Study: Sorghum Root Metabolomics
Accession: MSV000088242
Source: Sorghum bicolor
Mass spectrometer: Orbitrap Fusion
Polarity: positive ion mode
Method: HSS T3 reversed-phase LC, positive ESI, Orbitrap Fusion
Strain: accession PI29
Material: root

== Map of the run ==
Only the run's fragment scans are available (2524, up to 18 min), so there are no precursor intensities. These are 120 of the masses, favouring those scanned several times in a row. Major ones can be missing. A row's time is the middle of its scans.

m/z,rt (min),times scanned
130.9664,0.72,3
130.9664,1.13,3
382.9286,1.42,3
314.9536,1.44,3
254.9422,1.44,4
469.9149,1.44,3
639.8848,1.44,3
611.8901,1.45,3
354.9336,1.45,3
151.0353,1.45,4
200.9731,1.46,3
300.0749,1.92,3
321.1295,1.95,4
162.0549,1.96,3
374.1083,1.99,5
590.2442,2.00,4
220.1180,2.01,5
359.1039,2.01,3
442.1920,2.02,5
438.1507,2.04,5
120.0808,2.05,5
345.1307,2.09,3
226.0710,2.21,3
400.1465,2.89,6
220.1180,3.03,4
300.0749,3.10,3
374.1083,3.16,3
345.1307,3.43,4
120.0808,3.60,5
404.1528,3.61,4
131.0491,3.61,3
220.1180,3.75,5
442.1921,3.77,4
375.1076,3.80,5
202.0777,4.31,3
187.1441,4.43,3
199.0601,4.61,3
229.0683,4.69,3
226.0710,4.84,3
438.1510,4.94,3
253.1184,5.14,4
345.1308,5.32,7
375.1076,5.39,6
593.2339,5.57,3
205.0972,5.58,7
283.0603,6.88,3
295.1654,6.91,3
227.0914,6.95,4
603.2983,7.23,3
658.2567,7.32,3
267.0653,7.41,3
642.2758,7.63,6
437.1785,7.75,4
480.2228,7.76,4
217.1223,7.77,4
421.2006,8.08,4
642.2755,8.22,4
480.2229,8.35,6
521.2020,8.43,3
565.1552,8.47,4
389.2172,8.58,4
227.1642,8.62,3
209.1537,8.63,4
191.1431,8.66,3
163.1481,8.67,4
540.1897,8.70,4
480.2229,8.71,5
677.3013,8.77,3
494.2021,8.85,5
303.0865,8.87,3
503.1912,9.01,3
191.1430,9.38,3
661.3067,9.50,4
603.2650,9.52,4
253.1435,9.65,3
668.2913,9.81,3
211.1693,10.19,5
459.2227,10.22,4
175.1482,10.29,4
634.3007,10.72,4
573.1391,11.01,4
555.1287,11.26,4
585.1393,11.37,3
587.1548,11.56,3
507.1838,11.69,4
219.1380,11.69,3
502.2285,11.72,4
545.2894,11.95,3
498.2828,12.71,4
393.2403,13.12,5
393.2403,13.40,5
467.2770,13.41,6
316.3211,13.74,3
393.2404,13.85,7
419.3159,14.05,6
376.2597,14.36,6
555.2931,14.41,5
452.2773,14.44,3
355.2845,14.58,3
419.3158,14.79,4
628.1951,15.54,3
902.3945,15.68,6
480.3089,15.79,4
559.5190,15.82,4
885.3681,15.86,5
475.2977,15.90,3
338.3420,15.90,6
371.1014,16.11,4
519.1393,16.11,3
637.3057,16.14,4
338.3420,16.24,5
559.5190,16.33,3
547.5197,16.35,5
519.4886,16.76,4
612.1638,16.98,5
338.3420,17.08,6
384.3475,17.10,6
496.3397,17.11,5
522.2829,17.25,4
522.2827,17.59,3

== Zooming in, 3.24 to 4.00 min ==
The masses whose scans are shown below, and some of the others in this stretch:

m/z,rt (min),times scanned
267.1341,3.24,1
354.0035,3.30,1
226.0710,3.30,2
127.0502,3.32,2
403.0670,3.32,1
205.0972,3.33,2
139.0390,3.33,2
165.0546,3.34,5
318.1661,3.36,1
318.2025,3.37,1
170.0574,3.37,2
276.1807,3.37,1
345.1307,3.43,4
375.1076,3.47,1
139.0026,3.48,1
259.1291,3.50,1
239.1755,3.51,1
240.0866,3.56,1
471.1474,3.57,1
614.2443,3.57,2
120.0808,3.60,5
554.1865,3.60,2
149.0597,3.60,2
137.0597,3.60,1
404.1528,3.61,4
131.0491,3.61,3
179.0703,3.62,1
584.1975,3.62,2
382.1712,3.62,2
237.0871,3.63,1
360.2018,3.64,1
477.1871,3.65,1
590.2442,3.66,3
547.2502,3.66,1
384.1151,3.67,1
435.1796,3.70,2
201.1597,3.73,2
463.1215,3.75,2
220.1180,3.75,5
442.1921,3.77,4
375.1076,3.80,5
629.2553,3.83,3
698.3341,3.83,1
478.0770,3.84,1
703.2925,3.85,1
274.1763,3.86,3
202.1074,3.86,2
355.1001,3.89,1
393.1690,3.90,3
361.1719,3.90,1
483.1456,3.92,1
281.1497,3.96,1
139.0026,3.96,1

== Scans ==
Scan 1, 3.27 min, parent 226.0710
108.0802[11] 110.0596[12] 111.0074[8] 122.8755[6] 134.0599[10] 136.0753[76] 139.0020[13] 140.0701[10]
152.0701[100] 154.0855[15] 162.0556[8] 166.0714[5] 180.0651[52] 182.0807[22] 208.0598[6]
Likely formula C10H11NO5 ([M+H]+, ion C10H12NO5+).
Annotated peaks:
108.0802 C7H10N+
110.0596 C6H8NO+
111.0074 C5H3O3+
134.0599 C8H8NO+ loss of C2H4O4
136.0753 C8H10NO+ loss of C2H2O4
140.0701 C7H10NO2+ loss of C3H2O3
152.0701 C8H10NO2+ loss of C2H2O3
154.0855 C8H12NO2+ loss of C2O3
180.0651 C9H10NO3+ loss of CH2O2
182.0807 C9H12NO3+ loss of CO2
208.0598 C10H10NO4+ loss of H2O

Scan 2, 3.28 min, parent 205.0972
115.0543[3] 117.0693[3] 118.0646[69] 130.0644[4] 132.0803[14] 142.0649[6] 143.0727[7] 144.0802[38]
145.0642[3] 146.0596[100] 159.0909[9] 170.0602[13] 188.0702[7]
Putatively Tryptophan (C11H12N2O2, [M+H]+): NC(Cc1c[nH]c2ccccc12)C(=O)O. Class: Indoles and derivatives.
Annotated peaks:
115.0543 C9H7+ loss of C2H6N2O2
117.0693 C9H9+ loss of C2H4N2O2
118.0646 C8H8N+ (piece *c1c[nH]c2ccccc12)
130.0644 C9H8N+ indolylmethyl (quinolinium)
132.0803 C9H10N+ (piece *Cc1c[nH]c2ccccc12)
142.0649 C10H8N+ loss of CH5NO2
144.0802 C10H10N+ loss of CH3NO2
146.0596 C9H8NO+ loss of C2H5NO
159.0909 C10H11N2+ tryptophan immonium
170.0602 C11H8NO+ loss of H2O + NH3
188.0702 C11H10NO2+ loss of NH3

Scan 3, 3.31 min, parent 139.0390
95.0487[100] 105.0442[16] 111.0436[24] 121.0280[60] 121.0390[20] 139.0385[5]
Ion formula C7H7O3+; adduct and structure open. Class: Benzene and substituted derivatives.
Annotated peaks:
95.0487 C6H7O+ loss of CO2
111.0436 C6H7O2+ loss of CO
121.0280 C7H5O2+ loss of H2O
139.0385 C7H7O3+ (precursor)

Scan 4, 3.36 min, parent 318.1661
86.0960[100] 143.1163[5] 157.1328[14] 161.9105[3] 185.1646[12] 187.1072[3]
Likely formula C13H23N3O6 ([M+H]+, ion C13H24N3O6+). Class: Polypeptides.
Annotated peaks:
86.0960 C5H12N+
157.1328 C8H17N2O+
185.1646 C10H21N2O+

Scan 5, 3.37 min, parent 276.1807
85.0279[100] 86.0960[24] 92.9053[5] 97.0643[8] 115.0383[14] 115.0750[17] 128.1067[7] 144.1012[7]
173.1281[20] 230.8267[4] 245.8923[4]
Level 3: CAR 6:0;O | C13H25NO5 | [M+H]+.
Annotated peaks:
85.0279 C4H5O2+
86.0960 C5H12N+
97.0643 C6H9O+
115.0383 C5H7O3+
115.0750 C6H11O2+
128.1067 C7H14NO+
144.1012 C7H14NO2+

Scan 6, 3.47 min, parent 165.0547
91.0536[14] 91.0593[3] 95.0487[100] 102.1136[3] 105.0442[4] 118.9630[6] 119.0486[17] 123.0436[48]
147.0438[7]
Ion formula C9H9O3+; adduct and structure open.
Annotated peaks:
91.0536 C7H7+ loss of C2H2O3
95.0487 C6H7O+ loss of C3H2O2
119.0486 C8H7O+ loss of CH2O2
123.0436 C7H7O2+ loss of C2H2O
147.0438 C9H7O2+ loss of H2O

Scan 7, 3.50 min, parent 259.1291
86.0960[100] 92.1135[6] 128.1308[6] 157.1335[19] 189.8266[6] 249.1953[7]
Best ion formula, uncertain: C11H19N2O5+.
Annotated peaks:
86.0960 C5H12N+
157.1335 C8H17N2O+

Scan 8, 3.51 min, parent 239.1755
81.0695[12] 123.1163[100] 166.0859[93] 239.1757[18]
Likely formula C13H22N2O2 ([M+H]+, ion C13H23N2O2+).
Annotated peaks:
81.0695 C6H9+
123.1163 C9H15+
166.0859 C9H12NO2+ loss of C4H11N
239.1757 C13H23N2O2+ (precursor)
Possible structures for C13H22N2O2 [M+H]+ (probability):
1-(2,2,6,6-tetramethylpiperidin-4-yl)pyrrolidine-2,5-dione, CC1(C)CC(N2C(=O)CCC2=O)CC(C)(C)N1: 0.49
1-(2,2,6,6-tetramethylpiperidin-4-yl)pyrrolidine-2,4-dione, CC1(C)CC(N2CC(=O)CC2=O)CC(C)(C)N1: 0.12
3-(2,2,6,6-tetramethylpiperidin-4-yl)pyrrolidine-2,5-dione, CC1(C)CC(C2CC(=O)NC2=O)CC(C)(C)N1: 0.04
something else: 0.35

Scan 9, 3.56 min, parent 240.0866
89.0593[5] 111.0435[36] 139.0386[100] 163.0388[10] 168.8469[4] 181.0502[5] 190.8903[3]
Ion formula C11H14NO5+; adduct and structure open.
Annotated peaks:
89.0593 C4H9O2+
111.0435 C6H7O2+
139.0386 C7H7O3+
163.0388 C9H7O3+ loss of C2H7NO2

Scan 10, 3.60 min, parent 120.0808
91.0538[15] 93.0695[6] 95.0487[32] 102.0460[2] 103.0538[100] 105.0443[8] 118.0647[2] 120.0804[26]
Ion formula C8H10N+; adduct and structure open.
Annotated peaks:
91.0538 C7H7+ loss of CH3N
93.0695 C7H9+ loss of HCN
103.0538 C8H7+ loss of NH3
120.0804 C8H10N+ (precursor)

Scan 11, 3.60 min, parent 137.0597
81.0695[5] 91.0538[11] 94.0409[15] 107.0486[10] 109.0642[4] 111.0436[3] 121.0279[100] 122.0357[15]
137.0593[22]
Ion formula C8H9O2+; adduct and structure open.
Annotated peaks:
81.0695 C6H9+ loss of C2O2
91.0538 C7H7+ loss of CH2O2
94.0409 C6H6O+•
107.0486 C7H7O+ loss of CH2O
121.0279 C7H5O2+ loss of CH4
122.0357 C7H6O2+•
137.0593 C8H9O2+ (precursor)

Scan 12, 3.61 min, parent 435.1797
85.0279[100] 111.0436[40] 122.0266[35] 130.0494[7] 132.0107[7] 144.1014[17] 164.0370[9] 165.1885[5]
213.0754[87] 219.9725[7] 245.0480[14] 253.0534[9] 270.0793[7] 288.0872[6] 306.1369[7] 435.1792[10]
Low-mass fragments fit 144.1014 C7H14NO2+, 130.0494 C5H8NO3+, 111.0436 C6H7O2+, 85.0279 C4H5O2+.

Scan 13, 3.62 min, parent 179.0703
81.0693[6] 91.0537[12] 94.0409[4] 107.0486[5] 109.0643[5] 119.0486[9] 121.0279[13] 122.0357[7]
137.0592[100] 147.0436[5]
Ion formula C10H11O3+; adduct and structure open. May be an in-source fragment.
Annotated peaks:
81.0693 C6H9+ loss of C4H2O3
91.0537 C7H7+ loss of C3H4O3
107.0486 C7H7O+ loss of C3H4O2
109.0643 C7H9O+ loss of C3H2O2
119.0486 C8H7O+ loss of C2H4O2
121.0279 C7H5O2+ loss of C3H6O
137.0592 C8H9O2+ loss of C2H2O
147.0436 C9H7O2+ loss of CH4O

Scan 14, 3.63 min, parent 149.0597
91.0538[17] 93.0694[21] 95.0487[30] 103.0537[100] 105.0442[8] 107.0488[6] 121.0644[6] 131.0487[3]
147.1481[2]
Likely formula C9H8O2 ([M+H]+, ion C9H9O2+).
Annotated peaks:
91.0538 C7H7+ loss of C2H2O2
93.0694 C7H9+ loss of C2O2
95.0487 C6H7O+ loss of C3H2O
103.0537 C8H7+ loss of CH2O2
107.0488 C7H7O+ loss of C2H2O
121.0644 C8H9O+ loss of CO

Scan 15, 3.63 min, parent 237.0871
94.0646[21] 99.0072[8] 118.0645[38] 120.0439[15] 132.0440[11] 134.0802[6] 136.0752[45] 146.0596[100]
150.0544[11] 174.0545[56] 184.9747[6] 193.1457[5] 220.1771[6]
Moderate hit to Formylkynurenine, c1ccc(C(=O)CC(N)C(=O)O)c(NC=O)c1; C11H12N2O4 as [M+H]+. The formula is firmer than the structure. Class: Organic oxygen compounds / Organooxygen compounds.
Annotated peaks:
94.0646 C6H8N+
99.0072 C4H3O3+
118.0645 C8H8N+
120.0439 C7H6NO+
132.0440 C8H6NO+
136.0752 C8H10NO+
146.0596 C9H8NO+ loss of C2H5NO3
150.0544 C8H8NO2+ loss of C3H5NO2
174.0545 C10H8NO2+ loss of CH5NO2

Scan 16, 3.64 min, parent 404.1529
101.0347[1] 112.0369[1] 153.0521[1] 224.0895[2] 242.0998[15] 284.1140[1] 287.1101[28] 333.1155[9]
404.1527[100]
Likely formula C15H27NO10 ([M+Na]+, ion C15H27NNaO10+).
Annotated peaks:
224.0895 C9H15NNaO4+
242.0998 C9H17NNaO5+
287.1101 C11H20NaO7+
404.1527 C15H27NNaO10+ (precursor)
Possible structures for C15H27NO10 [M+Na]+ (probability):
CC(C)(COC1OC(CO)C(O)C(O)C1O)C(O)C(=O)NCCC(=O)O: 0.19
something else: 0.81

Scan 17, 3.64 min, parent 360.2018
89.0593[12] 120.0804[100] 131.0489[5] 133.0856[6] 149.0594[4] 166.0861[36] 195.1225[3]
Formula only (level 4): ion C17H30NO7+; adduct uncertain.
Annotated peaks:
89.0593 C4H9O2+
131.0489 C9H7O+
133.0856 C6H13O3+
166.0861 C9H12NO2+

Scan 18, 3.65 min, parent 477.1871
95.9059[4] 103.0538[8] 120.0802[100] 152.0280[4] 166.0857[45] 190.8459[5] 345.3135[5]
Formula candidates: C23H29N2O9+ 0.60. Under C23H29N2O9+: fragments: 166.0857 C9H12NO2+, 120.0802 C8H10N+, 103.0538 C8H7+.

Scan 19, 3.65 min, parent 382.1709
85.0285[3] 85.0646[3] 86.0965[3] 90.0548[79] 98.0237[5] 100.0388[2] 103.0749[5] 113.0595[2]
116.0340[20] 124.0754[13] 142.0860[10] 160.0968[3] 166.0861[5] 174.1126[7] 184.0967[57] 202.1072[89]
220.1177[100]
Appears at about the same time as scan 16, and together they fit one molecule, C15H27NO10, as [M+Na]+ there and [M+H]+ here. Tentatively CC(C)(COC1OC(CO)C(O)C(O)C1O)C(O)C(=O)NCCC(=O)O or a related isomer (C15H27NO10, [M+H]+). Class: Fatty Acyls.
Annotated peaks:
90.0548 C3H8NO2+
98.0237 C4H4NO2+
103.0749 C5H11O2+
116.0340 C4H6NO3+
124.0754 C7H10NO+
142.0860 C7H12NO2+
166.0861 C9H12NO2+
174.1126 C8H16NO3+
184.0967 C9H14NO3+
202.1072 C9H16NO4+
220.1177 C9H18NO5+
Possible structures for C15H27NO10 [M+H]+ (probability):
CC(C)(COC1OC(CO)C(O)C(O)C1O)C(O)C(=O)NCCC(=O)O: 0.20
something else: 0.80

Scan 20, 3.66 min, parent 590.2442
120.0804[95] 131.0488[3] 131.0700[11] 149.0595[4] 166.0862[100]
Ion formula C26H40NO14+; adduct and structure open. Class: Carboxylic acids and derivatives.
Annotated peaks:
120.0804 C8H10N+
131.0700 C6H11O3+
149.0595 C9H9O2+
166.0862 C9H12NO2+

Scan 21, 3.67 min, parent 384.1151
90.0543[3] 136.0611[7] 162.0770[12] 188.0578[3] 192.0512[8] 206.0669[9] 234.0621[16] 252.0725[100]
Neutral formula C14H17N5O8 ([M+H]+); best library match S-N6-succinyladenosine, SMILES O=C(O)CC(Nc1ncnc2c1ncn2C1OC(CO)C(O)C1O)C(=O)O. Compound class: Purine nucleosides.
Annotated peaks:
136.0611 C5H6N5+ protonated adenine
162.0770 C7H8N5+
192.0512 C7H6N5O2+
206.0669 C8H8N5O2+
234.0621 C9H8N5O3+
252.0725 C9H10N5O4+ (piece *n1cnc2c(NC(CC(=O)O)C(=O)O)ncnc21)

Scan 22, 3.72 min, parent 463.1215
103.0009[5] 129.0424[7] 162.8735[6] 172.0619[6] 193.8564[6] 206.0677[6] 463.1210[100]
Ion formula C17H28KO12+; adduct and structure open. Another ion of the same compound would help confirm this.

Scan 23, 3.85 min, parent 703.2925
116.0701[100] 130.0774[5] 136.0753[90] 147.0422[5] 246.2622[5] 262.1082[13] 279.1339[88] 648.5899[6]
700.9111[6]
Low-mass fragments fit 136.0753 C8H10NO+, 116.0701 C5H10NO2+. Commonly read as 136.0753 (tyrosine immonium), though other structures fit.

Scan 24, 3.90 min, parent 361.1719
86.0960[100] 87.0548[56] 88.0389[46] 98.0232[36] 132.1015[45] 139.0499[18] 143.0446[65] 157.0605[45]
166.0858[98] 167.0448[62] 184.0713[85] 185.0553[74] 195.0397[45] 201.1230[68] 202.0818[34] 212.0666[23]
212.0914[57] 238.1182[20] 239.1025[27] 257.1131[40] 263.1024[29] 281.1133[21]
Low-mass fragments fit 166.0858 C9H12NO2+, 157.0605 C6H9N2O3+, 143.0446 C5H7N2O3+, 139.0499 C6H7N2O2+, 132.1015 C6H14NO2+, 98.0232 C4H4NO2+, 88.0389 C3H6NO2+, 87.0548 C3H7N2O+, 86.0960 C5H12N+.

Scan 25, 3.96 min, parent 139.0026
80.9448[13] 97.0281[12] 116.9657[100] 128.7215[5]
Reads as inorganic or metal-containing ion.

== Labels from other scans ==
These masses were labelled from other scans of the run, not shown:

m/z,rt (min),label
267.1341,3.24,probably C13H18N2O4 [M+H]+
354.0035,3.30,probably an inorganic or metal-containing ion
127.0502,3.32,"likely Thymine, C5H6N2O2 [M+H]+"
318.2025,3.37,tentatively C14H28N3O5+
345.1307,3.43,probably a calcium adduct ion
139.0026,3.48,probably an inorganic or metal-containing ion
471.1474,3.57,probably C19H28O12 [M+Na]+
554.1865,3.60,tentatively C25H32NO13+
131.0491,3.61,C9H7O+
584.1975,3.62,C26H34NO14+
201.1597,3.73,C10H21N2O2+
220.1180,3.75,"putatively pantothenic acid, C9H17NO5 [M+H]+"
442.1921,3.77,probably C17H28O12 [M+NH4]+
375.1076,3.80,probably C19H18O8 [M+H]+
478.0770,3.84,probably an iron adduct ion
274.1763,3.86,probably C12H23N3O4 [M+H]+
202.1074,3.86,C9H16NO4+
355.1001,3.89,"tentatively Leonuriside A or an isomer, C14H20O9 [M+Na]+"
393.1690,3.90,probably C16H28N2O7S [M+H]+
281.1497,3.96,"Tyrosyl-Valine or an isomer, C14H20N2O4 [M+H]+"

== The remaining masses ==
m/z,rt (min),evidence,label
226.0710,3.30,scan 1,probably C10H11NO5 [M+H]+
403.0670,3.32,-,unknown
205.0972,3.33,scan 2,"putatively Tryptophan, C11H12N2O2 [M+H]+"
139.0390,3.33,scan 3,C7H7O3+
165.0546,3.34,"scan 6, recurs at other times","C9H9O3+ (perhaps background, or a peak's tail)"
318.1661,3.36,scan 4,probably C13H23N3O6 [M+H]+
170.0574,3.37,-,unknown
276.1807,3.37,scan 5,"CAR 6:0;O, C13H25NO5 [M+H]+"
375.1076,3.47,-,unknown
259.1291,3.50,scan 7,tentatively C11H19N2O5+
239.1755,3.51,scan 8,probably C13H22N2O2 [M+H]+
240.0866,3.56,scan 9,C11H14NO5+
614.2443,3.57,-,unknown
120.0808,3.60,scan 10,C8H10N+
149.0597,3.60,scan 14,probably C9H8O2 [M+H]+
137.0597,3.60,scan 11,C8H9O2+
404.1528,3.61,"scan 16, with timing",probably [M+Na]+ of the molecule that gives 382.1712 (C15H27NO10)
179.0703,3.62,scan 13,C10H11O3+
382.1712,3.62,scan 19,"tentatively CC(C)(COC1OC(CO)C(O)C(O)C1O)C(O)C(=O)NCCC(=O)O or an isomer, C15H27NO10 [M+H]+"
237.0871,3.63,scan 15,"tentatively Formylkynurenine or an isomer, C11H12N2O4 [M+H]+"
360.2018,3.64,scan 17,C17H30NO7+
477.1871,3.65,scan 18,unknown
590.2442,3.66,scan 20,C26H40NO14+
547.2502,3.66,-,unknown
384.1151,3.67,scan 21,"putatively S-N6-succinyladenosine, C14H17N5O8 [M+H]+"
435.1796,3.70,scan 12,unknown
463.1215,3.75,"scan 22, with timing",probably [M+K]+ of the molecule that gives 442.1921 (C17H28O12)
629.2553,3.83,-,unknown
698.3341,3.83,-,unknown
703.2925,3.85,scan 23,unknown
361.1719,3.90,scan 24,unknown
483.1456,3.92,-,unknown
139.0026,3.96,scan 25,probably an inorganic or metal-containing ion

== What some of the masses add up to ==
- At 3.62 min, 2 masses probably come from one molecule, tentatively CC(C)(COC1OC(CO)C(O)C(O)C1O)C(O)C(=O)NCCC(=O)O or an isomer (C15H27NO10): 382.1712 [M+H]+ and 404.1528 [M+Na]+.
- At 3.77 min, 2 masses probably come from one molecule, C17H28O12: 442.1921 [M+NH4]+ and 463.1215 [M+K]+.